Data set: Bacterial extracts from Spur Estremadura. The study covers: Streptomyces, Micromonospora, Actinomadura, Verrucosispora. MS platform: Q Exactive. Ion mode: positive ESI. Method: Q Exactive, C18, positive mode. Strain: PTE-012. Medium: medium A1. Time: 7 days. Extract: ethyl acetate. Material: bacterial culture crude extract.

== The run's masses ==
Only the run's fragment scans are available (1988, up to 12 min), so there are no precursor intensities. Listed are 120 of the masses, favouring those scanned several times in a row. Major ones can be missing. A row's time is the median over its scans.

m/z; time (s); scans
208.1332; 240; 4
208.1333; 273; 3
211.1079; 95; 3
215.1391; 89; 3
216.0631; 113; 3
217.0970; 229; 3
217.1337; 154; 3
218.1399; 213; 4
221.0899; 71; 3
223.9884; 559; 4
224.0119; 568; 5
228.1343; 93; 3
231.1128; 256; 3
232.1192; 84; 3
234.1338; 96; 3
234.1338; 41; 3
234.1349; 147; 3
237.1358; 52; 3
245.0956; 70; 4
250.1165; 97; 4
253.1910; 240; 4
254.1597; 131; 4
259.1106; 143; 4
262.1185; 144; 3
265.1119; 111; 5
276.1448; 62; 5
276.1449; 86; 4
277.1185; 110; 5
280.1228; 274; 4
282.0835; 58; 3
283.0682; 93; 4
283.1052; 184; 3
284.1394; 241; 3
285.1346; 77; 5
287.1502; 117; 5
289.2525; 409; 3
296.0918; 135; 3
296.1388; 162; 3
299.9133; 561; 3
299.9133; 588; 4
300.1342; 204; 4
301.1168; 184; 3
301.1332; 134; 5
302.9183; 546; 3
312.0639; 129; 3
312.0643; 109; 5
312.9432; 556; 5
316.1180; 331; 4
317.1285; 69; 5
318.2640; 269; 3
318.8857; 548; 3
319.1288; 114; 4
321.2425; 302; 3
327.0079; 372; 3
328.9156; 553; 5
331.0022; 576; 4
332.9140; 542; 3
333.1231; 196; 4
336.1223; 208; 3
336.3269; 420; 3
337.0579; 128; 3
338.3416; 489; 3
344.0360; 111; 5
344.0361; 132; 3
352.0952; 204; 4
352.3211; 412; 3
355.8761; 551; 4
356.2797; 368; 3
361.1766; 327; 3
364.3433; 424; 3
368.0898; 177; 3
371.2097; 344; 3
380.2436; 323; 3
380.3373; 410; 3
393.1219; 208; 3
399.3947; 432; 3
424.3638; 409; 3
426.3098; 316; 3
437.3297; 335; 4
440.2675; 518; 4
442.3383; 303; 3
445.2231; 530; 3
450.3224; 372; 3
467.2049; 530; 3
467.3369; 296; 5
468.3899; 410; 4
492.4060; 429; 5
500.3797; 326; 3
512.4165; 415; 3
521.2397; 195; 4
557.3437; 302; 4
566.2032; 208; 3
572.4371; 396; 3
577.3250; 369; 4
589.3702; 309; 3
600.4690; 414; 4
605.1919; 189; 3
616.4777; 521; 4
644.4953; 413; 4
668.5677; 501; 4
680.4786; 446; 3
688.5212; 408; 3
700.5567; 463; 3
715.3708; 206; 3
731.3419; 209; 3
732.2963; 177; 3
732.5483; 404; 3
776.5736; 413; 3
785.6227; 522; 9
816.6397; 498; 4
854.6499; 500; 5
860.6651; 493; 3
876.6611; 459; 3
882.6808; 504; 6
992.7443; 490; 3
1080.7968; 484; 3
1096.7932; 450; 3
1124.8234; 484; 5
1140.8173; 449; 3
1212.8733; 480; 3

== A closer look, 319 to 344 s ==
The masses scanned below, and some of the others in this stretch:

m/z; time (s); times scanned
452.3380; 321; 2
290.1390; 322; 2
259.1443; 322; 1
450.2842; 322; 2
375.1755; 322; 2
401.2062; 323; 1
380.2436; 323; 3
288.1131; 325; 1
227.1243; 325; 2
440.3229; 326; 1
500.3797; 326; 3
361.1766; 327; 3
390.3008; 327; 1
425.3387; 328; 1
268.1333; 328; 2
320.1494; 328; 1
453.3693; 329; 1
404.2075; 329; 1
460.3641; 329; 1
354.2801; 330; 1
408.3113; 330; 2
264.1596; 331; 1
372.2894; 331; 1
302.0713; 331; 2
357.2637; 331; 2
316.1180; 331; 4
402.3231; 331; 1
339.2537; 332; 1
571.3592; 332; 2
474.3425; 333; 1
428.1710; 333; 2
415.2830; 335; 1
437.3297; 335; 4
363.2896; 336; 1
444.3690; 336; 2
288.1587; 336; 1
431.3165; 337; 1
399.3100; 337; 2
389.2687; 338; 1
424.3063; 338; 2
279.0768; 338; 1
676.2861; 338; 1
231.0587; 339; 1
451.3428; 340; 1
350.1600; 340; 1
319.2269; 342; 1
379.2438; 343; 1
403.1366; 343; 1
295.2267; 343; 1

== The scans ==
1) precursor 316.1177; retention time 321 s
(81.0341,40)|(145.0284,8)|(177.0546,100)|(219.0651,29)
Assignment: Composition C17H18NO5+; not identified further. (p = 0.99). Likely class: Cinnamic acids and derivatives.
Assigned peaks:
- 219.0651 = C12H11O4+ loss of C5H7NO
- 177.0546 = C10H9O3+
- 145.0284 = C9H5O2+
- 81.0341 = C5H5O+

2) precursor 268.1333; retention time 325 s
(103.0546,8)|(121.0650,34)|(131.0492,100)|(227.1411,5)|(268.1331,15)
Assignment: Composition C17H18NO2+; not identified further. (p = 1.00). Likely class: Cinnamic acids and derivatives.
Assigned peaks:
- 268.1331 = C17H18NO2+ (precursor)
- 131.0492 = C9H7O+
- 121.0650 = C8H9O+
- 103.0546 = C8H7+

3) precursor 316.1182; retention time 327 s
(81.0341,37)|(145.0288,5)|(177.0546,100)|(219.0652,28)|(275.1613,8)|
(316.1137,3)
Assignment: Composition C17H18NO5+; not identified further. (p = 0.99). Likely class: Cinnamic acids and derivatives.
Assigned peaks:
- 219.0652 = C12H11O4+ loss of C5H7NO
- 177.0546 = C10H9O3+
- 145.0288 = C9H5O2+
- 81.0341 = C5H5O+

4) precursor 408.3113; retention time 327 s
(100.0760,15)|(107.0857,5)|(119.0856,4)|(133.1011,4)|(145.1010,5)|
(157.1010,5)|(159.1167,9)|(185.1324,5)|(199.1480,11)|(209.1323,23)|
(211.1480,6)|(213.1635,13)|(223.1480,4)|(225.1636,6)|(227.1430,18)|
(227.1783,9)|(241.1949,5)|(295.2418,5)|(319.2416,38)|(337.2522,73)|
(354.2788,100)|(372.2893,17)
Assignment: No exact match. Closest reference: glycocholic acid, CC(CCC(=O)NCC(=O)O)C1CCC2C3C(O)CC4CC(O)CCC4(C)C3CC(O)C12C ([M+H]+ 466.3163), shifted by -58.0055 (-C2H2O2). So [M+H]+ of C24H41NO4. The formula is firmer than the structure.
Assigned peaks:
- 372.2893 = C24H38NO2+ loss of 2 H2O
- 354.2788 = C24H36NO+ loss of 3 H2O
- 337.2522 = C24H33O+
- 319.2416 = C24H31+
- 295.2418 = C22H31+
- 223.1480 = C17H19+
- 213.1635 = C16H21+
- 211.1480 = C16H19+
- 209.1323 = C16H17+
- 199.1480 = C15H19+
- 185.1324 = C14H17+
- 159.1167 = C12H15+
- 157.1010 = C12H13+
- 145.1010 = C11H13+
- 133.1011 = C10H13+
- 119.0856 = C9H11+
- 107.0857 = C8H11+
- 100.0760 = C5H10NO+

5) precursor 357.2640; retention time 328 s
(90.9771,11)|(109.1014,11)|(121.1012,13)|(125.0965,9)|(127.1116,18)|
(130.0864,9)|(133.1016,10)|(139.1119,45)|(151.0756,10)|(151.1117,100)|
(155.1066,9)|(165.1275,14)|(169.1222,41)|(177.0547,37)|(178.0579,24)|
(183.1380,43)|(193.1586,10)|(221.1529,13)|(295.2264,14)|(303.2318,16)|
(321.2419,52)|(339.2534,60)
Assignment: Composition C20H37O5+; not identified further. (p = 0.98).
Assigned peaks:
- 339.2534 = C20H35O4+ loss of H2O
- 321.2419 = C20H33O3+ loss of 2 H2O
- 303.2318 = C20H31O2+ loss of 3 H2O
- 295.2264 = C18H31O3+ loss of C2H6O2
- 193.1586 = C13H21O+
- 183.1380 = C11H19O2+
- 169.1222 = C10H17O2+
- 165.1275 = C11H17O+
- 155.1066 = C9H15O2+
- 151.1117 = C10H15O+
- 151.0756 = C9H11O2+
- 139.1119 = C9H15O+
- 133.1016 = C10H13+
- 127.1116 = C8H15O+
- 125.0965 = C8H13O+
- 121.1012 = C9H13+
- 109.1014 = C8H13+

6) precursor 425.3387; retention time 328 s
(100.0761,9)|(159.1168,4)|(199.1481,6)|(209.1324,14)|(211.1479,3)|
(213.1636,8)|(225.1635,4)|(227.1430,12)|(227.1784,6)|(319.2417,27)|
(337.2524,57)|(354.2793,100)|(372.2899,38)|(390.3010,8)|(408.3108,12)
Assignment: Elutes with scan 4, and the two masses fit one molecule, C24H41NO4, as [M+H]+ there and [M+NH4]+ here. [M+NH4]+ of C24H41NO4; best candidate, uncertain: CC(CCC(N)=O)C1CCC2C3C(O)CC4CC(O)CCC4(C)C3CC(O)C12C. (p = 0.57).
Assigned peaks:
- 408.3108 = C24H42NO4+ loss of NH3
- 390.3010 = C24H40NO3+ loss of H2O + NH3
- 372.2899 = C24H38NO2+ loss of 2 H2O + NH3
- 354.2793 = C24H36NO+
- 227.1784 = C17H23+
- 227.1430 = C16H19O+
- 213.1636 = C16H21+
- 209.1324 = C16H17+
- 199.1481 = C15H19+
- 159.1168 = C12H15+
- 100.0761 = C5H10NO+
Chance of each structure for C24H41NO4 [M+NH4]+:
- CC(CCC(N)=O)C1CCC2C3C(O)CC4CC(O)CCC4(C)C3CC(O)C12C: 57%
- other: 43%

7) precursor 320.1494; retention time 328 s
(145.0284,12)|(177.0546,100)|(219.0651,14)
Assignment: Ion formula probably C17H22NO5+. (p = 0.72). Likely class: Cinnamic acids and derivatives.
Assigned peaks:
- 219.0651 = C12H11O4+
- 177.0546 = C10H9O3+
- 145.0284 = C9H5O2+

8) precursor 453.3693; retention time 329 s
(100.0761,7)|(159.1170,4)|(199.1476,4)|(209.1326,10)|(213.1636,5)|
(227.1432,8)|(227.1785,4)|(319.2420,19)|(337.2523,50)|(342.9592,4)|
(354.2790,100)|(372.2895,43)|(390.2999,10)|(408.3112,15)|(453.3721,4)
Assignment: Composition C26H49N2O4+; not identified further. (p = 0.94). Likely class: Steroids and steroid derivatives.
Assigned peaks:
- 453.3721 = C26H49N2O4+ (precursor)
- 408.3112 = C24H42NO4+ loss of C2H7N
- 390.2999 = C24H40NO3+
- 372.2895 = C24H38NO2+
- 354.2790 = C24H36NO+
- 227.1432 = C16H19O+
- 213.1636 = C16H21+
- 209.1326 = C16H17+
- 100.0761 = C5H10NO+

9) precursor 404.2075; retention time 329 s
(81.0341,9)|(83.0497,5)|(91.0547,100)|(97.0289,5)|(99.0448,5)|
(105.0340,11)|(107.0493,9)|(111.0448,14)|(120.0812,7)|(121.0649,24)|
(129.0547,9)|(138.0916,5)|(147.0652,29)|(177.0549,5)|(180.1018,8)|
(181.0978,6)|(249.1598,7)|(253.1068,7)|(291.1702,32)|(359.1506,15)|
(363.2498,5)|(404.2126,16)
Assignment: Ion formula probably C22H30NO6+. (p = 0.63).
Assigned peaks:
- 359.1506 = C20H23O6+ loss of C2H7N
- 253.1068 = C13H17O5+
- 180.1018 = C10H14NO2+
- 177.0549 = C10H9O3+
- 147.0652 = C6H11O4+
- 129.0547 = C6H9O3+
- 121.0649 = C8H9O+
- 111.0448 = C6H7O2+
- 107.0493 = C7H7O+
- 105.0340 = C7H5O+
- 99.0448 = C5H7O2+
- 97.0289 = C5H5O2+
- 91.0547 = C7H7+
- 83.0497 = C5H7O+
- 81.0341 = C5H5O+

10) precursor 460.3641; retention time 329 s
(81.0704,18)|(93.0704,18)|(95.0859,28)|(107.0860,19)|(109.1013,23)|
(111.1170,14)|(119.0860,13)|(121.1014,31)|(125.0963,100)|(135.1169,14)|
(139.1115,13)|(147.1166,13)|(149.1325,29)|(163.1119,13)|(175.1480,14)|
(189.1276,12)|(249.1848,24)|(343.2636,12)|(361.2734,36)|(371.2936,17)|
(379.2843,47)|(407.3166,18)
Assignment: Tentative formulas, best first: C25H50NO6+ 0.78. Assuming C25H50NO6+: peaks explained: 407.3166 C25H43O4+, 379.2843 C23H39O4+, 371.2936 C25H39O2+, 361.2734 C23H37O3+, 343.2636 C23H35O2+, 249.1848 C16H25O2+, 189.1276 C13H17O+, 175.1480 C13H19+, 163.1119 C11H15O+, 149.1325 C11H17+, 147.1166 C11H15+, 139.1115 C9H15O+, 135.1169 C10H15+, 125.0963 C8H13O+, 121.1014 C9H13+, 119.0860 C9H11+, 111.1170 C8H15+, 109.1013 C8H13+, 107.0860 C8H11+, 95.0859 C7H11+, 93.0704 C7H9+, 81.0704 C6H9+. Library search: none.

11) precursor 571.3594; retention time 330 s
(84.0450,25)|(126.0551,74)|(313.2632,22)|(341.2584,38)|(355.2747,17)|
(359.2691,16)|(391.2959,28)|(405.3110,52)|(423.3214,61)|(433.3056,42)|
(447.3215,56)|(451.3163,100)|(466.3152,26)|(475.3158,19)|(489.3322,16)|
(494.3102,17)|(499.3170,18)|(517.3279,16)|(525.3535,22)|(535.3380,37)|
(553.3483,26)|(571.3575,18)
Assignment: Ion formula probably C29H51N2O9+. (p = 0.63).
Assigned peaks:
- 571.3575 = C29H51N2O9+ (precursor)
- 553.3483 = C29H49N2O8+ loss of H2O
- 535.3380 = C29H47N2O7+ loss of 2 H2O
- 525.3535 = C28H49N2O7+ loss of CH2O2
- 517.3279 = C29H45N2O6+ loss of 3 H2O
- 499.3170 = C29H43N2O5+
- 494.3102 = C27H44NO7+ loss of C2H7NO2
- 489.3322 = C28H45N2O5+
- 475.3158 = C27H43N2O5+
- 466.3152 = C26H44NO6+
- 451.3163 = C25H43N2O5+
- 447.3215 = C26H43N2O4+
- 433.3056 = C25H41N2O4+
- 423.3214 = C24H43N2O4+
- 405.3110 = C24H41N2O3+
- 391.2959 = C23H39N2O3+
- 359.2691 = C22H35N2O2+
- 313.2632 = C21H33N2+
- 126.0551 = C6H8NO2+
- 84.0450 = C4H6NO+

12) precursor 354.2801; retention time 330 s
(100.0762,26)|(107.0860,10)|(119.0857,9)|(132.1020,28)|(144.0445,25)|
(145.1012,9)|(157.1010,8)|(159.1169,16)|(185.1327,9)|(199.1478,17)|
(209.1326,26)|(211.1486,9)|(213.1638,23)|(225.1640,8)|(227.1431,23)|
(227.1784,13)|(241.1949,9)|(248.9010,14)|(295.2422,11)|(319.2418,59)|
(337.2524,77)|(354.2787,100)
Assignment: [M+H-2H2O]+ of C24H39NO3; best candidate, uncertain: CC(CCC(N)=O)C1CCC2=C3CCC4CC(O)CCC4(C)C3CC(O)C21C. (p = 0.64). Likely class: Steroids and steroid derivatives.
Assigned peaks:
- 354.2787 = C24H36NO+ (precursor)
- 337.2524 = C24H33O+ loss of NH3
- 319.2418 = C24H31+ loss of H2O + NH3
- 295.2422 = C22H31+ loss of C2H5NO
- 241.1949 = C18H25+
- 227.1784 = C17H23+
- 227.1431 = C16H19O+
- 225.1640 = C17H21+
- 213.1638 = C16H21+
- 211.1486 = C16H19+
- 209.1326 = C16H17+
- 199.1478 = C15H19+
- 185.1327 = C14H17+
- 159.1169 = C12H15+
- 157.1010 = C12H13+
- 145.1012 = C11H13+
- 144.0445 = C9H6NO+
- 119.0857 = C9H11+
- 107.0860 = C8H11+
- 100.0762 = C5H10NO+
Chance of each structure for C24H39NO3 [M+H-2H2O]+:
- CC(CCC(N)=O)C1CCC2=C3CCC4CC(O)CCC4(C)C3CC(O)C21C: 64%
- CC(CCC(N)=O)C1CCC2C3C(=O)CC4CC(O)CCC4(C)C3CCC12C: 4%
- other: 32%

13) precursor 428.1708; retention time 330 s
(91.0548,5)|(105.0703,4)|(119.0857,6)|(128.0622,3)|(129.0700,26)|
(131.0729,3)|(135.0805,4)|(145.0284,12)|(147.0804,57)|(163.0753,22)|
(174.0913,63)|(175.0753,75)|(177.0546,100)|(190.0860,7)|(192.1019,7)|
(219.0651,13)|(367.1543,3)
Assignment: Ion formula probably C23H26NO7+. (p = 0.81).
Assigned peaks:
- 219.0651 = C12H11O4+
- 192.1019 = C11H14NO2+
- 190.0860 = C11H12NO2+
- 177.0546 = C10H9O3+
- 175.0753 = C11H11O2+
- 174.0913 = C11H12NO+
- 163.0753 = C10H11O2+
- 147.0804 = C10H11O+
- 145.0284 = C9H5O2+
- 135.0805 = C9H11O+
- 129.0700 = C10H9+
- 119.0857 = C9H11+
- 105.0703 = C8H9+
- 91.0548 = C7H7+

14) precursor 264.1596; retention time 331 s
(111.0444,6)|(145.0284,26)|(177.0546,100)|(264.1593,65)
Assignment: Composition C15H22NO3+; not identified further. (p = 1.00).
Assigned peaks:
- 264.1593 = C15H22NO3+ (precursor)
- 177.0546 = C10H9O3+ loss of C5H13N
- 145.0284 = C9H5O2+
- 111.0444 = C6H7O2+

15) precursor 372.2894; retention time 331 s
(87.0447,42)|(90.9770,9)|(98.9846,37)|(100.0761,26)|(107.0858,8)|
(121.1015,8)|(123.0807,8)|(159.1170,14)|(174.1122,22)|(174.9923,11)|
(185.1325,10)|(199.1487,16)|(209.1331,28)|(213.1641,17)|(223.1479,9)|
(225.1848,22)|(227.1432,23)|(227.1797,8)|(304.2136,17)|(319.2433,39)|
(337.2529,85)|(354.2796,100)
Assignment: Elutes with scan 6, and the two masses fit one molecule, C24H41NO4, as [M+NH4]+ there and [M+H-2H2O]+ here. That would make the ion C24H38NO2+.
Assigned peaks:
- 354.2796 = C24H36NO+ loss of H2O
- 337.2529 = C24H33O+ loss of H2O + NH3
- 319.2433 = C24H31+ loss of 2 H2O + NH3
- 227.1797 = C17H23+
- 227.1432 = C16H19O+
- 225.1848 = C14H25O2+
- 213.1641 = C16H21+
- 199.1487 = C15H19+
- 185.1325 = C14H17+
- 159.1170 = C12H15+
- 123.0807 = C8H11O+
- 121.1015 = C9H13+
- 107.0858 = C8H11+
- 100.0761 = C5H10NO+
- 87.0447 = C4H7O2+

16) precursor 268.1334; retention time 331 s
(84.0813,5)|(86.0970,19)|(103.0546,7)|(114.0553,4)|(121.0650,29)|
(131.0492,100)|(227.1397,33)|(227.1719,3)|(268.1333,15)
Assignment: [M+H]+ of C17H17NO2; best candidate, uncertain: N-trans-cinnamoyltyramine, O=C(C=Cc1ccccc1)NCCc1ccc(O)cc1. (p = 0.69). Likely class: Cinnamic acids and derivatives.
Assigned peaks:
- 268.1333 = C17H18NO2+ (precursor)
- 131.0492 = C9H7O+
- 121.0650 = C8H9O+
- 103.0546 = C8H7+
- 86.0970 = C5H12N+
- 84.0813 = C5H10N+
Chance of each structure for C17H17NO2 [M+H]+:
- N-trans-cinnamoyltyramine, O=C(C=Cc1ccccc1)NCCc1ccc(O)cc1: 69%
- other: 31%

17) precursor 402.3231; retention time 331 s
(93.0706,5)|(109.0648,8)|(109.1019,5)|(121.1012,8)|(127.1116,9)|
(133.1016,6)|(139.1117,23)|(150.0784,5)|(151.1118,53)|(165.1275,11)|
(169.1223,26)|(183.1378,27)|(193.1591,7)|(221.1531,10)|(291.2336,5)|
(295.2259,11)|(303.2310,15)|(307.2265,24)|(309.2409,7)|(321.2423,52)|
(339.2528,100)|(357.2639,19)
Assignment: Composition C22H44NO5+; not identified further. (p = 0.98).
Assigned peaks:
- 357.2639 = C20H37O5+ loss of C2H7N
- 339.2528 = C20H35O4+
- 321.2423 = C20H33O3+
- 309.2409 = C19H33O3+
- 307.2265 = C19H31O3+
- 303.2310 = C20H31O2+
- 291.2336 = C19H31O2+
- 221.1531 = C14H21O2+
- 193.1591 = C13H21O+
- 183.1378 = C11H19O2+
- 169.1223 = C10H17O2+
- 165.1275 = C11H17O+
- 151.1118 = C10H15O+
- 139.1117 = C9H15O+
- 133.1016 = C10H13+
- 127.1116 = C8H15O+
- 121.1012 = C9H13+
- 109.1019 = C8H13+
- 109.0648 = C7H9O+
- 93.0706 = C7H9+

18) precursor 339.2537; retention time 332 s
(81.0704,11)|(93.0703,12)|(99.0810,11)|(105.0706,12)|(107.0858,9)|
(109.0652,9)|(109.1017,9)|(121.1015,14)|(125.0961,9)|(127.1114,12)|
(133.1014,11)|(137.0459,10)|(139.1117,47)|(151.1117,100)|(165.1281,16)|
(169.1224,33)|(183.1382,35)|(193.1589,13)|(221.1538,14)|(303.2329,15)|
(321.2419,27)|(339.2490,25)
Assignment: Composition C20H35O4+; not identified further. (p = 1.00).
Assigned peaks:
- 321.2419 = C20H33O3+ loss of H2O
- 303.2329 = C20H31O2+ loss of 2 H2O
- 221.1538 = C14H21O2+
- 193.1589 = C13H21O+
- 183.1382 = C11H19O2+
- 169.1224 = C10H17O2+
- 165.1281 = C11H17O+
- 151.1117 = C10H15O+
- 139.1117 = C9H15O+
- 133.1014 = C10H13+
- 127.1114 = C8H15O+
- 125.0961 = C8H13O+
- 121.1015 = C9H13+
- 109.1017 = C8H13+
- 109.0652 = C7H9O+
- 107.0858 = C8H11+
- 105.0706 = C8H9+
- 99.0810 = C6H11O+
- 93.0703 = C7H9+
- 81.0704 = C6H9+

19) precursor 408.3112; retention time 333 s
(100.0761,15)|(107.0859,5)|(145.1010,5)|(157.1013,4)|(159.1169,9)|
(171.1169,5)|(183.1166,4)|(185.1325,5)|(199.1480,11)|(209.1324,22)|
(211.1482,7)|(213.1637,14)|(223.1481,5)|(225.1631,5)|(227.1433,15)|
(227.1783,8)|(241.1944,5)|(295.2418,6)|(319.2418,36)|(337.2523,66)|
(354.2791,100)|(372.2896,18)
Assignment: Appears at about the same time as scan 6, and together they fit one molecule, C24H41NO4, as [M+NH4]+ there and [M+H]+ here. The ion is then C24H42NO4+.
Assigned peaks:
- 372.2896 = C24H38NO2+ loss of 2 H2O
- 354.2791 = C24H36NO+ loss of 3 H2O
- 337.2523 = C24H33O+
- 319.2418 = C24H31+
- 295.2418 = C22H31+
- 223.1481 = C17H19+
- 213.1637 = C16H21+
- 211.1482 = C16H19+
- 209.1324 = C16H17+
- 199.1480 = C15H19+
- 185.1325 = C14H17+
- 183.1166 = C14H15+
- 171.1169 = C13H15+
- 159.1169 = C12H15+
- 157.1013 = C12H13+
- 145.1010 = C11H13+
- 107.0859 = C8H11+
- 100.0761 = C5H10NO+

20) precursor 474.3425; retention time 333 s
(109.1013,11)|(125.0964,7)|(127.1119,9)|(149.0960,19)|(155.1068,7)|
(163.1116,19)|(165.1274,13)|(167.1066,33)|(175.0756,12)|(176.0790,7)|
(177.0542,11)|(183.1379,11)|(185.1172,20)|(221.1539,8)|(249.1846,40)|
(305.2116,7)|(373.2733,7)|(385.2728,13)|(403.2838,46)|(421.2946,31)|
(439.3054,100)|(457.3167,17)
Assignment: Composition C25H48NO7+; not identified further. (p = 0.98).
Assigned peaks:
- 457.3167 = C25H45O7+ loss of NH3
- 439.3054 = C25H43O6+ loss of H2O + NH3
- 421.2946 = C25H41O5+ loss of 2 H2O + NH3
- 403.2838 = C25H39O4+
- 385.2728 = C25H37O3+
- 373.2733 = C24H37O3+
- 249.1846 = C16H25O2+
- 221.1539 = C14H21O2+
- 185.1172 = C10H17O3+
- 183.1379 = C11H19O2+
- 177.0542 = C10H9O3+
- 175.0756 = C11H11O2+
- 167.1066 = C10H15O2+
- 165.1274 = C11H17O+
- 163.1116 = C11H15O+
- 155.1068 = C9H15O2+
- 149.0960 = C10H13O+
- 127.1119 = C8H15O+
- 125.0964 = C8H13O+
- 109.1013 = C8H13+

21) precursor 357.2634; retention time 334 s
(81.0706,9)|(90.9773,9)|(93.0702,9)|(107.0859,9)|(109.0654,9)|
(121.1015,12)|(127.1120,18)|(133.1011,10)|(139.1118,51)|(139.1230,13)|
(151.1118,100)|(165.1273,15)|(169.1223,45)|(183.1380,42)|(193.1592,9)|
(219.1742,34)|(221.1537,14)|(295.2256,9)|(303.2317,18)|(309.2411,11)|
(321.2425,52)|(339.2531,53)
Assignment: Composition C20H37O5+; not identified further. (p = 0.98).
Assigned peaks:
- 339.2531 = C20H35O4+ loss of H2O
- 321.2425 = C20H33O3+ loss of 2 H2O
- 309.2411 = C19H33O3+ loss of CH4O2
- 303.2317 = C20H31O2+ loss of 3 H2O
- 295.2256 = C18H31O3+ loss of C2H6O2
- 193.1592 = C13H21O+
- 183.1380 = C11H19O2+
- 169.1223 = C10H17O2+
- 165.1273 = C11H17O+
- 151.1118 = C10H15O+
- 139.1118 = C9H15O+
- 133.1011 = C10H13+
- 127.1120 = C8H15O+
- 121.1015 = C9H13+
- 109.0654 = C7H9O+
- 107.0859 = C8H11+
- 93.0702 = C7H9+
- 81.0706 = C6H9+

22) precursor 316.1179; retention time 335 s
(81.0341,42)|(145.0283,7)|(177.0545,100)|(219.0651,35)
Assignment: Composition C17H18NO5+; not identified further. (p = 0.99). Likely class: Cinnamic acids and derivatives.
Assigned peaks:
- 219.0651 = C12H11O4+ loss of C5H7NO
- 177.0545 = C10H9O3+
- 145.0283 = C9H5O2+
- 81.0341 = C5H5O+

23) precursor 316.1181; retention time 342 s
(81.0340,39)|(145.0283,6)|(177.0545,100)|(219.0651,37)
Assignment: Composition C17H18NO5+; not identified further. (p = 0.99). Likely class: Cinnamic acids and derivatives.
Assigned peaks:
- 219.0651 = C12H11O4+ loss of C5H7NO
- 177.0545 = C10H9O3+
- 145.0283 = C9H5O2+
- 81.0340 = C5H5O+

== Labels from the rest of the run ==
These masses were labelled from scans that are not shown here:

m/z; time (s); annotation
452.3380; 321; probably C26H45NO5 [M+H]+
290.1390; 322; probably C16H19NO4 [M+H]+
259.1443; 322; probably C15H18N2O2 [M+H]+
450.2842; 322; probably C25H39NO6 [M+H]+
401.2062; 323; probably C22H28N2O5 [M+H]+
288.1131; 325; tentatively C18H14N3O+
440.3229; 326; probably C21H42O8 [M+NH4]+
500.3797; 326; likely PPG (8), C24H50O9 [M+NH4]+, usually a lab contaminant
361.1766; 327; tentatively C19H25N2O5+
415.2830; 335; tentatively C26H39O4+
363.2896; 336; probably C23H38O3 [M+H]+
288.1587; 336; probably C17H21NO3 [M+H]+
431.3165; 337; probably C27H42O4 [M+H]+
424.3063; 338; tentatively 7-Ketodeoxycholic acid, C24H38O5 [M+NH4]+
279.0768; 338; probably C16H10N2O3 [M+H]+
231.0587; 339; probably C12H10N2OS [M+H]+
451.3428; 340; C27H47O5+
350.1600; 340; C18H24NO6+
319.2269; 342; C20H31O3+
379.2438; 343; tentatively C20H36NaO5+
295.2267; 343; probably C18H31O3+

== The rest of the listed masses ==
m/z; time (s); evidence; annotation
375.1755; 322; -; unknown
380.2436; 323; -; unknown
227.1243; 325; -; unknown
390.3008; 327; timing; probably [M+H-H2O]+ of the molecule that gives 425.3387 (C24H41NO4)
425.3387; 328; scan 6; tentatively CC(CCC(N)=O)C1CCC2C3C(O)CC4CC(O)CCC4(C)C3CC(O)C12C, C24H41NO4 [M+NH4]+
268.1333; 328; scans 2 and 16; tentatively N-trans-cinnamoyltyramine, C17H17NO2 [M+H]+
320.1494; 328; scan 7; tentatively C17H22NO5+
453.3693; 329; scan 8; C26H49N2O4+
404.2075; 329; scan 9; tentatively C22H30NO6+
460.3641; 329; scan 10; unknown
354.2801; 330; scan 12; tentatively CC(CCC(N)=O)C1CCC2=C3CCC4CC(O)CCC4(C)C3CC(O)C21C, C24H39NO3 [M+H-2H2O]+
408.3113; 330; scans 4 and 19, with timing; probably [M+H]+ of the molecule that gives 425.3387 (C24H41NO4)
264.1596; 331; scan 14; C15H22NO3+
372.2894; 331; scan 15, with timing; probably [M+H-2H2O]+ of the molecule that gives 425.3387 (C24H41NO4)
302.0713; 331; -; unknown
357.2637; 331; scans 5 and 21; C20H37O5+
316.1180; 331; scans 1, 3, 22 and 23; C17H18NO5+
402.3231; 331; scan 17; C22H44NO5+
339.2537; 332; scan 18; C20H35O4+
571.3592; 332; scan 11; tentatively C29H51N2O9+
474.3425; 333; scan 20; C25H48NO7+
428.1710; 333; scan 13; tentatively C23H26NO7+
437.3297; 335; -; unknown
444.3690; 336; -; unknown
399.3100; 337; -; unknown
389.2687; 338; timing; probably [M+H-H2O]+ of the molecule that gives 424.3063 (tentatively 7-Ketodeoxycholic acid)
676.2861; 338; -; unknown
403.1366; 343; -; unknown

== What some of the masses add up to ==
- At 328 s, 4 masses probably come from one molecule, tentatively CC(CCC(N)=O)C1CCC2C3C(O)CC4CC(O)CCC4(C)C3CC(O)C12C (C24H41NO4): 425.3387 [M+NH4]+, 408.3113 [M+H]+, 390.3008 [M+H-H2O]+ and 372.2894 [M+H-2H2O]+.
- At 338 s, 2 masses probably come from one molecule, tentatively 7-Ketodeoxycholic acid (C24H38O5): 424.3063 [M+NH4]+ and 389.2687 [M+H-H2O]+.